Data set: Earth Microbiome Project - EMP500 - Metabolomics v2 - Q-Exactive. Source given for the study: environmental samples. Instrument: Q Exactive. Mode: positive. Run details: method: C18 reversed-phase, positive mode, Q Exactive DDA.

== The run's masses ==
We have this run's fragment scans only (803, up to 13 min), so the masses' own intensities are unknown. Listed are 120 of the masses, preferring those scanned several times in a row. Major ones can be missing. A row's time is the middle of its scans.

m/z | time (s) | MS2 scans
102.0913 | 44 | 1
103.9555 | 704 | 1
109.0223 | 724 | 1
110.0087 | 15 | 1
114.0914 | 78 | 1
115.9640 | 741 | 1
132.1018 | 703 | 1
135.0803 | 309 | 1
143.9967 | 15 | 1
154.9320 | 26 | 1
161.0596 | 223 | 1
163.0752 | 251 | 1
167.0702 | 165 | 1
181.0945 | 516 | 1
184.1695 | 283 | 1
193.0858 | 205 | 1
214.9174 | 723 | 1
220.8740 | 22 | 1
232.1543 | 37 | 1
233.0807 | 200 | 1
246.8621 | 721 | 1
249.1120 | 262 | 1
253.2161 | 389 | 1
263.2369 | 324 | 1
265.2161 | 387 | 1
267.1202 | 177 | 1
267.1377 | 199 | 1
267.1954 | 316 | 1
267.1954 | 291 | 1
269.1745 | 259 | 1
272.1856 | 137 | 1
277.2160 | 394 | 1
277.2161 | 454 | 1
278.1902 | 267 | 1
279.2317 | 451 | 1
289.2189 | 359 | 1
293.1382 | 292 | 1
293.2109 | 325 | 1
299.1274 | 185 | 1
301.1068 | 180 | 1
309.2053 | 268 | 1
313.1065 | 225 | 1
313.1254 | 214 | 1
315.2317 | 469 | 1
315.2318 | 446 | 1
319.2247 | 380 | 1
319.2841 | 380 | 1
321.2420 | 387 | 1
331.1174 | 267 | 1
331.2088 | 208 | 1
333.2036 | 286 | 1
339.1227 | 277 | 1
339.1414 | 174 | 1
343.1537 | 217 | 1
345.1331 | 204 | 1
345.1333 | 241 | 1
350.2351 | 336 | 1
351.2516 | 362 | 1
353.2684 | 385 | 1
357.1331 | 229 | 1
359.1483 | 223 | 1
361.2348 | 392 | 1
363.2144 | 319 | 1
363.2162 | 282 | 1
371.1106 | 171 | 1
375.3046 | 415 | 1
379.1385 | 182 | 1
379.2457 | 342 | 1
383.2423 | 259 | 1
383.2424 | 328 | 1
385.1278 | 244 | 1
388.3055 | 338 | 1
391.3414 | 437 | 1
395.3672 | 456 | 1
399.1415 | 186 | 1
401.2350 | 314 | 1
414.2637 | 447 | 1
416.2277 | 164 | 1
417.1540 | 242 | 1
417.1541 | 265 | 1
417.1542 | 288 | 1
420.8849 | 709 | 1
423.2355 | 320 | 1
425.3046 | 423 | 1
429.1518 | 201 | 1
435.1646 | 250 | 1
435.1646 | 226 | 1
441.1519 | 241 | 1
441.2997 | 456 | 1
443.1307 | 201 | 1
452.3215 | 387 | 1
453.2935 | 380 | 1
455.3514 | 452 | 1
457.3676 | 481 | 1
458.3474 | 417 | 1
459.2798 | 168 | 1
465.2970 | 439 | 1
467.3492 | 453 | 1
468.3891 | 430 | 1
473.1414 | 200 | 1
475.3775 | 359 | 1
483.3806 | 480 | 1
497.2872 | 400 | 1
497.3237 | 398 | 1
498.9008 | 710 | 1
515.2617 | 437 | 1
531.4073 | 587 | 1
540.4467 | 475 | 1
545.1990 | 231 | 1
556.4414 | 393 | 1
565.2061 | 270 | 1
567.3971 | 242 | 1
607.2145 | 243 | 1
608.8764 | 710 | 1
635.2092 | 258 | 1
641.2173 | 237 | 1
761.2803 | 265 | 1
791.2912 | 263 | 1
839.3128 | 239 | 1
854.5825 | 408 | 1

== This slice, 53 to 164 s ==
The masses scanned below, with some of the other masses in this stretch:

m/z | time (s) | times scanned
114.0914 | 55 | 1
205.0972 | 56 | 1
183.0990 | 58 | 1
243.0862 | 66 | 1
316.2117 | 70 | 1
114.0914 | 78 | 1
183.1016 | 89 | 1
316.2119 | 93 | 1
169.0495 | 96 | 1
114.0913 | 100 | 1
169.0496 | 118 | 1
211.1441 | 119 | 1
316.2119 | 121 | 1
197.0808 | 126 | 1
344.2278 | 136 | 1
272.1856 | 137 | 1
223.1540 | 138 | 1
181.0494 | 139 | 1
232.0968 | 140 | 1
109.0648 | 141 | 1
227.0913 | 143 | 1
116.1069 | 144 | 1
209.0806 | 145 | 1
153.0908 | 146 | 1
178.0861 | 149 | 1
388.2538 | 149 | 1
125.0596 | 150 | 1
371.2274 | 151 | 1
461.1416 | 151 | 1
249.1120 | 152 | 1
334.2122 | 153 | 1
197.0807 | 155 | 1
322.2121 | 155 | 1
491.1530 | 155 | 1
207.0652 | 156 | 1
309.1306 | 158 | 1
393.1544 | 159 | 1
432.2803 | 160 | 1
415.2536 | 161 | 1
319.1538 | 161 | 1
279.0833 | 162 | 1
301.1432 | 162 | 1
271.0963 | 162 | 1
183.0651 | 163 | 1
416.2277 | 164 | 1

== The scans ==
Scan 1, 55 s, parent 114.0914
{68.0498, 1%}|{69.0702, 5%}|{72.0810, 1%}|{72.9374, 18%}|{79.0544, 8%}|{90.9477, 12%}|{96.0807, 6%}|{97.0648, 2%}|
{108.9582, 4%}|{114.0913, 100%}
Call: Ion C6H12NO+, likely [M+H]+ of C6H11NO; structure open.

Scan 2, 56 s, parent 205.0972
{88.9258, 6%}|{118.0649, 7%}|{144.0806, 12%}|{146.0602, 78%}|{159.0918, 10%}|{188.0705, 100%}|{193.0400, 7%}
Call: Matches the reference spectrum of Tryptophan. Formula C11H12N2O2, ion [M+H]+, structure NC(Cc1c[nH]c2ccccc12)C(=O)O. The spectrum does not separate it from O=C(O)CNCc1c[nH]c2ccccc12.
Assigned peaks:
  188.0705 = C11H10NO2+ loss of NH3
  159.0918 = C10H11N2+ loss of CH2O2
  146.0602 = C9H8NO+ loss of C2H5NO
  144.0806 = C10H10N+ loss of CH3NO2
  118.0649 = C8H8N+ loss of C3H5NO2

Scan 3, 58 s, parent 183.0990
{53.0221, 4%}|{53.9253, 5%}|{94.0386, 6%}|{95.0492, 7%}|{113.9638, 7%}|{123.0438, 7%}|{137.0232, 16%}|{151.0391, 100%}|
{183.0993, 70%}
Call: Likely inorganic or metal-containing ion. This scan alone may not settle the call. Estimated probability 0.55.

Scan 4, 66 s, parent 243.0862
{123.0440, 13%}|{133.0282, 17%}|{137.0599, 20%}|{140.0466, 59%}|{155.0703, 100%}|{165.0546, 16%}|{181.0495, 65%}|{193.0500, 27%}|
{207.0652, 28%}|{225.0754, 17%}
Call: Ion C11H15O6+, likely [M+H]+ of C11H14O6; structure open. Estimated probability 0.98. Likely class: Organooxygen compounds.
Assigned peaks:
  225.0754 = C11H13O5+ loss of H2O
  207.0652 = C11H11O4+ loss of 2 H2O
  193.0500 = C10H9O4+
  181.0495 = C9H9O4+ loss of C2H6O2
  165.0546 = C9H9O3+ loss of C2H6O3
  155.0703 = C8H11O3+ loss of C3H4O3
  140.0466 = C7H8O3+•
  137.0599 = C8H9O2+
  133.0282 = C8H5O2+
  123.0440 = C7H7O2+
Possible structures for C11H14O6 [M+H]+ (probability):
  2,3-dihydroxy-1-(4-hydroxy-3,5-dimethoxyphenyl)propan-1-one, COc1cc(C(=O)C(O)CO)cc(OC)c1O (0.48)
  methyl 2-hydroxy-2-(4-hydroxy-3,5-dimethoxyphenyl)acetate, COC(=O)C(O)c1cc(OC)c(O)c(OC)c1 (0.04)
  not listed (0.48)

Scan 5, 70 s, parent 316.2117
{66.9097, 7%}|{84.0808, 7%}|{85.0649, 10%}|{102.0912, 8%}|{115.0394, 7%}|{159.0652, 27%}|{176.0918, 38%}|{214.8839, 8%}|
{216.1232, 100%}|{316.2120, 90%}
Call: [M+H]+ of C16H29NO5; best candidate, uncertain: COC(=O)CCC(=O)OCCN1C(C)(C)CC(O)CC1(C)C. Estimated probability 0.65.
Assigned peaks:
  316.2120 = precursor
  216.1232 = C10H18NO4+
  176.0918 = C7H14NO4+
  159.0652 = C7H11O4+
  115.0394 = C5H7O3+
  102.0912 = C5H12NO+
  85.0649 = C5H9O+
  84.0808 = C5H10N+
Possible structures for C16H29NO5 [M+H]+ (probability):
  COC(=O)CCC(=O)OCCN1C(C)(C)CC(O)CC1(C)C (0.65)
  C=C(CC(=O)OC)OOCCN1C(C)(C)CC(O)CC1(C)C (0.06)
  COC(=O)CCC(=O)OCCN1C(C)(C)CCC(O)C1(C)C (0.03)
  not listed (0.26)

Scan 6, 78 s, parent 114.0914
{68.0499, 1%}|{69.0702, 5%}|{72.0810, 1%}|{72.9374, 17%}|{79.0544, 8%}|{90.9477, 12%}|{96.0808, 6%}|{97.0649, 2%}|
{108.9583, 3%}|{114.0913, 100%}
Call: Ion C6H12NO+, likely [M+H]+ of C6H11NO; structure open.

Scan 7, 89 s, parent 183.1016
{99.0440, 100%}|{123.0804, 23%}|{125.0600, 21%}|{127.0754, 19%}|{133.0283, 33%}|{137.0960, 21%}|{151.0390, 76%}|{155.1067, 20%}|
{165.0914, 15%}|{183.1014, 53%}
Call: Ion formula C10H15O3+; adduct and structure open. Estimated probability 0.99.
Assigned peaks:
  183.1014 = precursor
  165.0914 = C10H13O2+ loss of H2O
  155.1067 = C9H15O2+ loss of CO
  137.0960 = C9H13O+ loss of CH2O2
  127.0754 = C7H11O2+ loss of C3H4O
  125.0600 = C7H9O2+ loss of C3H6O
  123.0804 = C8H11O+ loss of C2H4O2
  99.0440 = C5H7O2+ loss of C5H8O

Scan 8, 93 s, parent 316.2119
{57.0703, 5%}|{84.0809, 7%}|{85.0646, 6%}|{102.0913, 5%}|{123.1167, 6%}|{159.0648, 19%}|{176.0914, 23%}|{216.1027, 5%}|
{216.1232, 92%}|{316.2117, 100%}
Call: [M+H]+ of C16H29NO5; best candidate, uncertain: COC(=O)CCC(=O)OCCN1C(C)(C)CC(O)CC1(C)C. Estimated probability 0.65.
Assigned peaks:
  316.2117 = precursor
  216.1232 = C10H18NO4+
  176.0914 = C7H14NO4+
  159.0648 = C7H11O4+
  123.1167 = C9H15+
  102.0913 = C5H12NO+
  85.0646 = C5H9O+
  84.0809 = C5H10N+
  57.0703 = C4H9+
Possible structures for C16H29NO5 [M+H]+ (probability):
  COC(=O)CCC(=O)OCCN1C(C)(C)CC(O)CC1(C)C (0.65)
  C=C(CC(=O)OC)OOCCN1C(C)(C)CC(O)CC1(C)C (0.06)
  COC(=O)CCC(=O)OCCN1C(C)(C)CCC(O)C1(C)C (0.03)
  not listed (0.26)

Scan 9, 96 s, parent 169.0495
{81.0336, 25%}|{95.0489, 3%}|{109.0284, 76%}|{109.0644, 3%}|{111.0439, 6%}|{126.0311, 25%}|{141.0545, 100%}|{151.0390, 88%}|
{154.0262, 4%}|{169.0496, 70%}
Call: Ion C8H9O4+, likely [M+H]+ of C8H8O4; structure open. Estimated probability 0.82.
Assigned peaks:
  169.0496 = precursor
  151.0390 = C8H7O3+ loss of H2O
  141.0545 = C7H9O3+ loss of CO
  126.0311 = C6H6O3+•
  111.0439 = C6H7O2+ loss of C2H2O2
  109.0284 = C6H5O2+ loss of C2H4O2
  81.0336 = C5H5O+ loss of C3H4O3

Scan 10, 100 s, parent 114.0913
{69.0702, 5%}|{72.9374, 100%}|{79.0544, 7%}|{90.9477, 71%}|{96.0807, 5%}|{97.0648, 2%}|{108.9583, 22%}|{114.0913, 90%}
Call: Tentative composition C6H12NO+. Some main peaks are unassigned, so the spectrum may be mixed.

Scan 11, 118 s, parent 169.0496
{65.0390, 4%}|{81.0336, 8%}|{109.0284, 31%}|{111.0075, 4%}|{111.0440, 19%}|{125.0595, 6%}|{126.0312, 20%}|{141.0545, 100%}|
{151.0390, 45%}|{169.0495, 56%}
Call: Ion C8H9O4+, likely [M+H]+ of C8H8O4; structure open. Estimated probability 0.84.
Assigned peaks:
  169.0495 = precursor
  151.0390 = C8H7O3+ loss of H2O
  141.0545 = C7H9O3+ loss of CO
  126.0312 = C6H6O3+•
  125.0595 = C7H9O2+ loss of CO2
  111.0440 = C6H7O2+ loss of C2H2O2
  111.0075 = C5H3O3+ loss of C3H6O
  109.0284 = C6H5O2+ loss of C2H4O2
  81.0336 = C5H5O+ loss of C3H4O3
  65.0390 = C5H5+

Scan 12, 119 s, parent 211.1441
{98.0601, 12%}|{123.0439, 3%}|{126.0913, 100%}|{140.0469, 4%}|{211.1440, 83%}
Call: Ion C11H19N2O2+, likely [M+H]+ of C11H18N2O2; structure open. Estimated probability 0.96.
Assigned peaks:
  211.1440 = precursor
  126.0913 = C7H12NO+ loss of C4H7NO
  98.0601 = C5H8NO+
Possible structures for C11H18N2O2 [M+H]+ (probability):
  C=C(C)C(=O)NCCCNC(=O)C(=C)C (0.17)
  1-[3-(2-oxopyrrolidin-1-yl)propyl]pyrrolidin-2-one, O=C1CCCN1CCCN1CCCC1=O (0.06)
  not listed (0.77)

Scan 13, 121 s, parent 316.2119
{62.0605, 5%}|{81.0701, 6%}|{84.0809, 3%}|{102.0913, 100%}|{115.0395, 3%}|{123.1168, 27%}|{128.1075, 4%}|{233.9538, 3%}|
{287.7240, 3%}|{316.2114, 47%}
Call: Ion C16H30NO5+, likely [M+H]+ of C16H29NO5; structure open. Estimated probability 0.90.
Assigned peaks:
  316.2114 = precursor
  128.1075 = C7H14NO+
  123.1168 = C9H15+
  102.0913 = C5H12NO+
  81.0701 = C6H9+
  62.0605 = C2H8NO+
Possible structures for C16H29NO5 [M+H]+ (probability):
  COC(=O)CCC(=O)OCCN1C(C)(C)CC(O)CC1(C)C (0.11)
  CC1(C)CC(OC(=O)CCCC(=O)O)CC(C)(C)N1CCO (in silico) (0.03)
  COC(=O)CCC(=O)OC1CC(C)(C)N(CCO)C(C)(C)C1 (in silico) (0.03)
  not listed (0.83)

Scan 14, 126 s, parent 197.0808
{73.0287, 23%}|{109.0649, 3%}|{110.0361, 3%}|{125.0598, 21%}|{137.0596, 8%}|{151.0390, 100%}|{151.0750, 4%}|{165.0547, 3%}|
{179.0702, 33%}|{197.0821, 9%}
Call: [M+H]+ of C10H12O4; best candidate, uncertain: beta-Hydroxypropiovanillone, COc1cc(C(=O)CCO)ccc1O. Estimated probability 0.57.
Assigned peaks:
  197.0821 = precursor
  179.0702 = C10H11O3+ loss of H2O
  151.0390 = C8H7O3+ loss of C2H6O
  137.0596 = C8H9O2+ loss of C2H4O2
  125.0598 = C7H9O2+ loss of C3H4O2
  73.0287 = C3H5O2+
Possible structures for C10H12O4 [M+H]+ (probability):
  beta-Hydroxypropiovanillone, COc1cc(C(=O)CCO)ccc1O (0.57)
  3-hydroxy-1-(3-hydroxy-4-methoxyphenyl)propan-1-one, COc1ccc(C(=O)CCO)cc1O (0.03)
  not listed (0.40)

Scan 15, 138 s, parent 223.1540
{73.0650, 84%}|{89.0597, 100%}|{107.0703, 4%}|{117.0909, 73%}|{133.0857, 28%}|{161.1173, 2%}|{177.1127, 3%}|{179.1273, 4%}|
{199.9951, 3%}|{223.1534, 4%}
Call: [M+H]+ of C10H22O5, probably 3,6,9,12-Tetraoxatetradecan-1-ol, CCOCCOCCOCCOCCO. Estimated probability 0.80. Likely class: Organooxygen compounds.
Assigned peaks:
  223.1534 = precursor
  133.0857 = C6H13O3+ loss of C4H10O2
  117.0909 = C6H13O2+ (*CCOCCOCC)
  89.0597 = C4H9O2+
  73.0650 = C4H9O+ (*CCOCC)
Possible structures for C10H22O5 [M+H]+ (probability):
  3,6,9,12-Tetraoxatetradecan-1-ol, CCOCCOCCOCCOCCO (0.80)
  not listed (0.20)

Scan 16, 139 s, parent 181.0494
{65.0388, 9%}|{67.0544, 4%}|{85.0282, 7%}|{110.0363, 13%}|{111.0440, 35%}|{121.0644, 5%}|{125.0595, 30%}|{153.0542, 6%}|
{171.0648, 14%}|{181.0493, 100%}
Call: Ion formula C9H9O4+; adduct and structure open. Possibly formed in the source. Estimated probability 1.00.
Assigned peaks:
  181.0493 = precursor
  153.0542 = C8H9O3+ loss of CO
  125.0595 = C7H9O2+ loss of C2O2
  111.0440 = C6H7O2+ loss of C3H2O2
  110.0363 = C6H6O2+•
  85.0282 = C4H5O2+ loss of C5H4O2
  67.0544 = C5H7+
  65.0388 = C5H5+

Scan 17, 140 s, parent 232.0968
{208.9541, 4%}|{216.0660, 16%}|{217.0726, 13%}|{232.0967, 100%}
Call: Ion C13H14NO3+, likely [M+H]+ of C13H13NO3; structure open. Estimated probability 0.87.
Assigned peaks:
  232.0967 = precursor
  217.0726 = C12H11NO3+•
  216.0660 = C12H10NO3+ loss of CH4

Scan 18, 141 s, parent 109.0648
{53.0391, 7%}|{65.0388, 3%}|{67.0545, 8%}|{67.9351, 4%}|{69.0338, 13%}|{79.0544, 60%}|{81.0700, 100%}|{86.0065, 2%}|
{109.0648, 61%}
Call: Ion formula C7H9O+; adduct and structure open. Estimated probability 1.00.
Assigned peaks:
  109.0648 = precursor
  81.0700 = C6H9+ loss of CO
  79.0544 = C6H7+ loss of CH2O
  69.0338 = C4H5O+ loss of C3H4
  67.0545 = C5H7+ loss of C2H2O
  53.0391 = C4H5+ loss of C3H4O

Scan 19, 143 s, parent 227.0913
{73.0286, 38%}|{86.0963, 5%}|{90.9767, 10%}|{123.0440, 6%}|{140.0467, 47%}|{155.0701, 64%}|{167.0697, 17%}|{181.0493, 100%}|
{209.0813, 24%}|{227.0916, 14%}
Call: [M+H]+ of C11H14O5, probably COc1cc(C(=O)CCO)cc(OC)c1O. Estimated probability 0.73.
Assigned peaks:
  227.0916 = precursor
  209.0813 = C11H13O4+ loss of H2O
  181.0493 = C9H9O4+ loss of C2H6O
  167.0697 = C9H11O3+ loss of C2H4O2
  155.0701 = C8H11O3+ (*c1cc(OC)c(O)c(OC)c1)
  140.0467 = C7H8O3+•
  123.0440 = C7H7O2+
  73.0286 = C3H5O2+
Possible structures for C11H14O5 [M+H]+ (probability):
  COc1cc(C(=O)CCO)cc(OC)c1O (0.73)
  not listed (0.27)

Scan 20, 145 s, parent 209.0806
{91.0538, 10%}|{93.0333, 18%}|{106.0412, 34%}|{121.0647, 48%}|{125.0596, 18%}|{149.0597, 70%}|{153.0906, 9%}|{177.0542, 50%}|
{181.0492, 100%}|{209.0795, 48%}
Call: Elutes with scan 19, and together they fit one molecule, C11H14O5, as [M+H]+ there and [M+H-H2O]+ here. That would make the ion C11H13O4+.
Assigned peaks:
  209.0795 = precursor
  181.0492 = C9H9O4+ loss of C2H4
  177.0542 = C10H9O3+ loss of CH4O
  153.0906 = C9H13O2+ loss of C2O2
  149.0597 = C9H9O2+ loss of C2H4O2
  125.0596 = C7H9O2+ loss of C4H4O2
  121.0647 = C8H9O+ loss of C3H4O3
  106.0412 = C7H6O+•
  93.0333 = C6H5O+
  91.0538 = C7H7+

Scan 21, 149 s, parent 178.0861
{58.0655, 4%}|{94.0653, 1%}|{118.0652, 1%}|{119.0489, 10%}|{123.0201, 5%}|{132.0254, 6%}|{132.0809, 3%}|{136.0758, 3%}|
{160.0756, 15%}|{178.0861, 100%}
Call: Ion C10H12NO2+, likely [M+H]+ of C10H11NO2; structure open. Estimated probability 0.96.
Assigned peaks:
  178.0861 = precursor
  160.0756 = C10H10NO+ loss of H2O
  136.0758 = C8H10NO+ loss of C2H2O
  132.0809 = C9H10N+ loss of CH2O2
  119.0489 = C8H7O+ loss of C2H5NO
  118.0652 = C8H8N+ loss of C2H4O2
  94.0653 = C6H8N+ loss of C4H4O2
  58.0655 = C3H8N+

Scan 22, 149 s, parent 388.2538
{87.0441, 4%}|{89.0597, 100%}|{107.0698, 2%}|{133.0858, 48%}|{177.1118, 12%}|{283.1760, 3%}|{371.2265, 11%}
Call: [M+NH4]+ of C16H34O9, probably Octaethylene glycol, OCCOCCOCCOCCOCCOCCOCCOCCO. Estimated probability 0.90.
Assigned peaks:
  371.2265 = C16H35O9+ loss of NH3
  177.1118 = C8H17O4+ (*CCOCCOCCOCCO)
  133.0858 = C6H13O3+ (*CCOCCOCCO)
  89.0597 = C4H9O2+ (*CCOCCO)
  87.0441 = C4H7O2+
Possible structures for C16H34O9 [M+NH4]+ (probability):
  Octaethylene glycol, OCCOCCOCCOCCOCCOCCOCCOCCO (0.90)
  not listed (0.10)

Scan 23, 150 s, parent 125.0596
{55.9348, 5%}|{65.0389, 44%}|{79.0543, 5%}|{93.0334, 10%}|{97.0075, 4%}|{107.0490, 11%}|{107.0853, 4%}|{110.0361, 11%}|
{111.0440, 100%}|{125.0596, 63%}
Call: Ion formula C7H9O2+; adduct and structure open. Estimated probability 1.00.
Assigned peaks:
  125.0596 = precursor
  111.0440 = C6H7O2+ loss of CH2
  110.0361 = C6H6O2+•
  107.0490 = C7H7O+ loss of H2O
  93.0334 = C6H5O+ loss of CH4O
  79.0543 = C6H7+ loss of CH2O2
  65.0389 = C5H5+ loss of C2H4O2
Possible structures for C7H8O2 [M+H]+ (probability):
  Guaiacol, COc1ccccc1O (0.27)
  not listed (0.73)

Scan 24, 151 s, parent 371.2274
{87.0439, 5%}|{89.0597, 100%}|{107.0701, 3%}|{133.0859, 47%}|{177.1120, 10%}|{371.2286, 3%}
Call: Comes out with scan 22, and together they fit one molecule, C16H34O9, as [M+NH4]+ there and [M+H]+ here. Octaethylene glycol, OCCOCCOCCOCCOCCOCCOCCOCCO; C16H34O9, [M+H]+. No standard was run. Estimated probability 0.92.
Assigned peaks:
  371.2286 = precursor
  177.1120 = C8H17O4+ (*CCOCCOCCOCCO)
  133.0859 = C6H13O3+ (*CCOCCOCCO)
  89.0597 = C4H9O2+ (*CCOCCO)
  87.0439 = C4H7O2+
Possible structures for C16H34O9 [M+H]+ (probability):
  Octaethylene glycol, OCCOCCOCCOCCOCCOCCOCCOCCO (0.92)
  not listed (0.08)

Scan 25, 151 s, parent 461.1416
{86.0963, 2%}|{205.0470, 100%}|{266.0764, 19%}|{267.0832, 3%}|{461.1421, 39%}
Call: Ion C21H26NaO10+, likely [M+Na]+ of C21H26O10; structure open. Estimated probability 0.88.
Assigned peaks:
  461.1421 = precursor
  266.0764 = C11H15NaO6+•
  205.0470 = C9H10NaO4+
Possible structures for C21H26O10 [M+Na]+ (probability):
  COc1cc(C(=O)C(CO)Oc2c(OC)cc(C(O)C(O)CO)cc2OC)ccc1O (in silico) (0.23)
  not listed (0.77)

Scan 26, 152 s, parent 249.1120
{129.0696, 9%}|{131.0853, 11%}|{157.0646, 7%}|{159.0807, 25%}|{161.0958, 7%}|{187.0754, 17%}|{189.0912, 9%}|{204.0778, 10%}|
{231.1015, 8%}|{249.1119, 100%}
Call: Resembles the [M+H-H2O]+ spectrum of 1-[3-hydroxy-2-(2-hydroxypropan-2-yl)-2,3-dihydro-1-benzofuran-5-yl]ethanone (CC(=O)c1ccc2c(c1)C(O)C(C(C)(C)O)O2, m/z 219.1016); the precursor differs by +CH2O. Ion formula C14H17O4+. The formula is firmer than the structure.
Assigned peaks:
  249.1119 = precursor
  231.1015 = C14H15O3+ loss of H2O
  204.0778 = C12H12O3+•
  189.0912 = C12H13O2+ loss of C2H4O2
  187.0754 = C12H11O2+ loss of C2H6O2
  161.0958 = C11H13O+ loss of C3H4O3
  159.0807 = C11H11O+ loss of C3H6O3
  157.0646 = C11H9O+ loss of C3H8O3
  131.0853 = C10H11+
  129.0696 = C10H9+

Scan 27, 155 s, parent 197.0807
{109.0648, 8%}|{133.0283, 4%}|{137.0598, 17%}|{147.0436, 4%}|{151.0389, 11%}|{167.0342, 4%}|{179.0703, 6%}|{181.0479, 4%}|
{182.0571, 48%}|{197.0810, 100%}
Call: Ion C10H13O4+, likely [M+H]+ of C10H12O4; structure open. Estimated probability 0.71.
Assigned peaks:
  197.0810 = precursor
  182.0571 = C9H10O4+•
  179.0703 = C10H11O3+ loss of H2O
  167.0342 = C8H7O4+ loss of C2H6
  151.0389 = C8H7O3+ loss of C2H6O
  147.0436 = C9H7O2+
  137.0598 = C8H9O2+ loss of C2H4O2
  133.0283 = C8H5O2+
  109.0648 = C7H9O+ loss of C3H4O3
Possible structures for C10H12O4 [M+H]+ (probability):
  4-[(E)-2-hydroxyethenyl]-2,6-dimethoxyphenol, COc1cc(C=CO)cc(OC)c1O (0.09)
  4,7-dimethoxy-2,3-dihydro-1-benzofuran-5-ol, COc1cc(O)c(OC)c2c1OCC2 (0.06)
  Aurantiogliocladin, COC1=C(OC)C(=O)C(C)=C(C)C1=O (0.04)
  CCC1=CC(=O)C(OC)=C(OC)C1=O (in silico) (0.04)
  not listed (0.77)

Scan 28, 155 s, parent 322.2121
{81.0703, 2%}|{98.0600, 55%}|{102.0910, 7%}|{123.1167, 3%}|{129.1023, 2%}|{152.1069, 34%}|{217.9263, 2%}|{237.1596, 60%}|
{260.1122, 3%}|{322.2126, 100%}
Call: Ion C17H28N3O3+, likely [M+H]+ of C17H27N3O3; structure open. Estimated probability 0.72.
Assigned peaks:
  322.2126 = precursor
  237.1596 = C13H21N2O2+ loss of C4H7NO
  152.1069 = C9H14NO+
  123.1167 = C9H15+
  102.0910 = C5H12NO+
  98.0600 = C5H8NO+

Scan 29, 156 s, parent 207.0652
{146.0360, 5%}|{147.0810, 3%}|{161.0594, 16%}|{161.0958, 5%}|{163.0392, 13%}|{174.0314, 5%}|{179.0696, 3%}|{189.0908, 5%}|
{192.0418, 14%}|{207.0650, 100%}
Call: Ion formula C11H11O4+; adduct and structure open. Estimated probability 0.99.
Assigned peaks:
  207.0650 = precursor
  192.0418 = C10H8O4+•
  179.0696 = C10H11O3+ loss of CO
  174.0314 = C10H6O3+•
  163.0392 = C9H7O3+ loss of C2H4O
  161.0594 = C10H9O2+ loss of CH2O2
  146.0360 = C9H6O2+•
Possible structures for C11H10O4 [M+H]+ (probability):
  COc1ccc2c(c1OC)C(=O)CC2=O (in silico) (0.07)
  7,8-Dimethoxycoumarin, COc1ccc2ccc(=O)oc2c1OC (0.05)
  not listed (0.88)

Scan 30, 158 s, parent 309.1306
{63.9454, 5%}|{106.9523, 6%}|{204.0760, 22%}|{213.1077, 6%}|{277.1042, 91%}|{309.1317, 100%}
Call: Tentative composition C14H22NaO6+. Estimated probability 0.69.
Assigned peaks:
  309.1317 = precursor
  277.1042 = C13H18NaO5+ loss of CH4O
  204.0760 = C10H13NaO3+•

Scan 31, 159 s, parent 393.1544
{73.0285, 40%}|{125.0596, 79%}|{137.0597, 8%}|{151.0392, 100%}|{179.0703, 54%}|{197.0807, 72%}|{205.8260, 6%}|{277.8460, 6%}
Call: Comes out with scan 27, and together they fit one molecule, C10H12O4, as [M+H]+ there and [2M+H]+ here. That would make the ion C20H25O8+.
Assigned peaks:
  197.0807 = C10H13O4+
  179.0703 = C10H11O3+
  151.0392 = C8H7O3+
  137.0597 = C8H9O2+
  125.0596 = C7H9O2+
  73.0285 = C3H5O2+

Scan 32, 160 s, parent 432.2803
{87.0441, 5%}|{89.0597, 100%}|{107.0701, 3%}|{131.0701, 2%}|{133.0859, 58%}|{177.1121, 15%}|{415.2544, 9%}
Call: [M+NH4]+ of C18H38O10, probably Nonaethylene glycol, OCCOCCOCCOCCOCCOCCOCCOCCOCCO. Estimated probability 0.88.
Assigned peaks:
  415.2544 = C18H39O10+ loss of NH3
  177.1121 = C8H17O4+ (*CCOCCOCCOCCO)
  133.0859 = C6H13O3+ (*CCOCCOCCO)
  89.0597 = C4H9O2+ (*CCOCCO)
  87.0441 = C4H7O2+
Possible structures for C18H38O10 [M+NH4]+ (probability):
  Nonaethylene glycol, OCCOCCOCCOCCOCCOCCOCCOCCOCCO (0.88)
  not listed (0.12)

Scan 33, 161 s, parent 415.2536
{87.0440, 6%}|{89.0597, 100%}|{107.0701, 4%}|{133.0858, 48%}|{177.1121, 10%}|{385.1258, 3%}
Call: Elutes with scan 32, and together they fit one molecule, C18H38O10, as [M+NH4]+ there and [M+H]+ here. Nonaethylene glycol, OCCOCCOCCOCCOCCOCCOCCOCCOCCO; C18H38O10, [M+H]+. No standard was run. Estimated probability 0.92. Likely class: Organooxygen compounds.
Assigned peaks:
  177.1121 = C8H17O4+ (*CCOCCOCCOCCO)
  133.0858 = C6H13O3+ (*CCOCCOCCO)
  107.0701 = C4H11O3+ (*OCCOCCO)
  89.0597 = C4H9O2+ (*CCOCCO)
  87.0440 = C4H7O2+
Possible structures for C18H38O10 [M+H]+ (probability):
  Nonaethylene glycol, OCCOCCOCCOCCOCCOCCOCCOCCOCCO (0.92)
  not listed (0.08)

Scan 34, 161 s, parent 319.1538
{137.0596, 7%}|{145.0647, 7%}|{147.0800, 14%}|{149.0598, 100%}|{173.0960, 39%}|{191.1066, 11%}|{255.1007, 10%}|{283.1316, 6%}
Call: Tentative composition C18H23O5+. Estimated probability 0.70.
Assigned peaks:
  255.1007 = C16H15O3+
  191.1066 = C12H15O2+
  173.0960 = C12H13O+
  149.0598 = C9H9O2+
  147.0800 = C10H11O+
  145.0647 = C10H9O+
  137.0596 = C8H9O2+

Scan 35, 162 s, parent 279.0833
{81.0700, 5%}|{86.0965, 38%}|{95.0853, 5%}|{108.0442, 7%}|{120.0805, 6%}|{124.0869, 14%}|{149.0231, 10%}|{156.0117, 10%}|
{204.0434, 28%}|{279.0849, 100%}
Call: Small ions: 124.0869 C6H10N3+, 120.0805 C8H10N+, 108.0442 C6H6NO+, 95.0853 C7H11+, 81.0700 C6H9+. Often a marker: 120.0805 (phenylalanine immonium); isomers are possible. Formula: undetermined. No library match.

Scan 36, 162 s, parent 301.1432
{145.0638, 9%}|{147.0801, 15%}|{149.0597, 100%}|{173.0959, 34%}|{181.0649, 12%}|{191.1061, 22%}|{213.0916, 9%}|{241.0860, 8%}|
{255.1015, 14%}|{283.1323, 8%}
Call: Ion formula C18H21O4+; adduct and structure open. Estimated probability 0.99.
Assigned peaks:
  283.1323 = C18H19O3+ loss of H2O
  255.1015 = C16H15O3+ loss of C2H6O
  241.0860 = C15H13O3+ loss of C3H8O
  213.0916 = C14H13O2+ loss of C4H8O2
  191.1061 = C12H15O2+
  181.0649 = C13H9O+
  173.0959 = C12H13O+
  149.0597 = C9H9O2+
  147.0801 = C10H11O+
  145.0638 = C10H9O+

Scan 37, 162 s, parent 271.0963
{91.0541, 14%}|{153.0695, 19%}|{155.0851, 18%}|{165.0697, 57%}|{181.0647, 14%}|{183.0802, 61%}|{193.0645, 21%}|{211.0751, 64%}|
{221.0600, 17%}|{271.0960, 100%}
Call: [M+H]+ of C16H14O4; a weak lead is COc1cc(C=Cc2ccc(O)c(C=O)c2)ccc1O or something close to it. Estimated probability 0.50. Likely class: Stilbenes.
Assigned peaks:
  271.0960 = precursor
  221.0600 = C15H9O2+
  211.0751 = C14H11O2+ loss of C2H4O2
  193.0645 = C14H9O+ loss of C2H6O3
  183.0802 = C13H11O+ loss of C3H4O3
  181.0647 = C13H9O+ loss of C3H6O3
  165.0697 = C13H9+
  155.0851 = C12H11+
  153.0695 = C12H9+
  91.0541 = C7H7+
Possible structures for C16H14O4 [M+H]+ (probability):
  COc1cc(C=Cc2ccc(O)c(C=O)c2)ccc1O (0.12)
  COc1cc(C=Cc2ccc(O)cc2)cc(C=O)c1O (in silico) (0.05)
  not listed (0.83)

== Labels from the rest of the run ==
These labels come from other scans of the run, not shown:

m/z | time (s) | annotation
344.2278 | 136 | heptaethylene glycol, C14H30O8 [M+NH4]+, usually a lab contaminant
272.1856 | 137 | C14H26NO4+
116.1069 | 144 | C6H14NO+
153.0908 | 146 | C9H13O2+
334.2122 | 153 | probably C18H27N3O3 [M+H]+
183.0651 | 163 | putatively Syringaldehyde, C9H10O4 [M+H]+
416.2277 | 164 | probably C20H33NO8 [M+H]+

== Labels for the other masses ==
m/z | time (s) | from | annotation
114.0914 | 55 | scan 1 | probably C6H11NO [M+H]+
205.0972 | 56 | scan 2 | putatively Tryptophan or an isomer, C11H12N2O2 [M+H]+
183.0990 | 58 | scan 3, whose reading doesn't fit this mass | unknown
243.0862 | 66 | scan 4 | probably C11H14O6 [M+H]+
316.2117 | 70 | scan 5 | tentatively COC(=O)CCC(=O)OCCN1C(C)(C)CC(O)CC1(C)C, C16H29NO5 [M+H]+, usually a lab contaminant
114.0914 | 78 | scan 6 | probably C6H11NO [M+H]+
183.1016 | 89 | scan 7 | C10H15O3+
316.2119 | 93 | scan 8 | tentatively COC(=O)CCC(=O)OCCN1C(C)(C)CC(O)CC1(C)C, C16H29NO5 [M+H]+, usually a lab contaminant
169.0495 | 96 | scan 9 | probably C8H8O4 [M+H]+
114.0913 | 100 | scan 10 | tentatively C6H12NO+ (the spectrum may be mixed)
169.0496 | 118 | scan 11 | probably C8H8O4 [M+H]+
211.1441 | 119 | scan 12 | probably C11H18N2O2 [M+H]+
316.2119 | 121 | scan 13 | probably C16H29NO5 [M+H]+
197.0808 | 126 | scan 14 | tentatively beta-Hydroxypropiovanillone, C10H12O4 [M+H]+
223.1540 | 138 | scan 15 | likely 3,6,9,12-Tetraoxatetradecan-1-ol, C10H22O5 [M+H]+, usually a lab contaminant
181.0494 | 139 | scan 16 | C9H9O4+
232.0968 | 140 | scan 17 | probably C13H13NO3 [M+H]+
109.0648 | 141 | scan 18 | C7H9O+
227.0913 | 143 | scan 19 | likely COc1cc(C(=O)CCO)cc(OC)c1O, C11H14O5 [M+H]+
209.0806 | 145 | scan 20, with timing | probably [M+H-H2O]+ of the molecule that gives 227.0913 (likely COc1cc(C(=O)CCO)cc(OC)c1O)
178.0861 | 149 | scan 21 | probably C10H11NO2 [M+H]+
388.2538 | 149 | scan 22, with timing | probably [M+NH4]+ of the molecule that gives 371.2274 (Octaethylene glycol), usually a lab contaminant
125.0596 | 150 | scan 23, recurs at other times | C7H9O2+ (perhaps background, or a peak's tail)
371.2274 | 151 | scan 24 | Octaethylene glycol, C16H34O9 [M+H]+, usually a lab contaminant
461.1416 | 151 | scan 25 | probably C21H26O10 [M+Na]+
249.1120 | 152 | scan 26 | C14H17O4+
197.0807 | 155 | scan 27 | probably C10H12O4 [M+H]+
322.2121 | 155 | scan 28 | probably C17H27N3O3 [M+H]+
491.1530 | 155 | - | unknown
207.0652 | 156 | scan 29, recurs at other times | C11H11O4+ (perhaps background, or a peak's tail)
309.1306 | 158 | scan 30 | tentatively C14H22NaO6+
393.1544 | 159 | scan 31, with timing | probably [2M+H]+ of the molecule that gives 197.0807 (C10H12O4)
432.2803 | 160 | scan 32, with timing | probably [M+NH4]+ of the molecule that gives 415.2536 (Nonaethylene glycol), usually a lab contaminant
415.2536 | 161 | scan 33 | Nonaethylene glycol, C18H38O10 [M+H]+, usually a lab contaminant
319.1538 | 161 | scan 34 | tentatively C18H23O5+
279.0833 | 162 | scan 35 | unknown
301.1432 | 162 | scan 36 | C18H21O4+
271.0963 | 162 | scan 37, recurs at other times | tentatively COc1cc(C=Cc2ccc(O)c(C=O)c2)ccc1O or an isomer, C16H14O4 [M+H]+ (perhaps background, or a peak's tail)

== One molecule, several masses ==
- At 143 s, 2 masses probably come from one molecule, likely COc1cc(C(=O)CCO)cc(OC)c1O (C11H14O5): 227.0913 [M+H]+ and 209.0806 [M+H-H2O]+.
- At 151 s, 2 masses probably come from one molecule, Octaethylene glycol (C16H34O9), usually a lab contaminant: 371.2274 [M+H]+ and 388.2538 [M+NH4]+.
- At 155 s, 2 masses probably come from one molecule, C10H12O4: 197.0807 [M+H]+ and 393.1544 [2M+H]+.
- At 161 s, 2 masses probably come from one molecule, Nonaethylene glycol (C18H38O10), usually a lab contaminant: 415.2536 [M+H]+ and 432.2803 [M+NH4]+.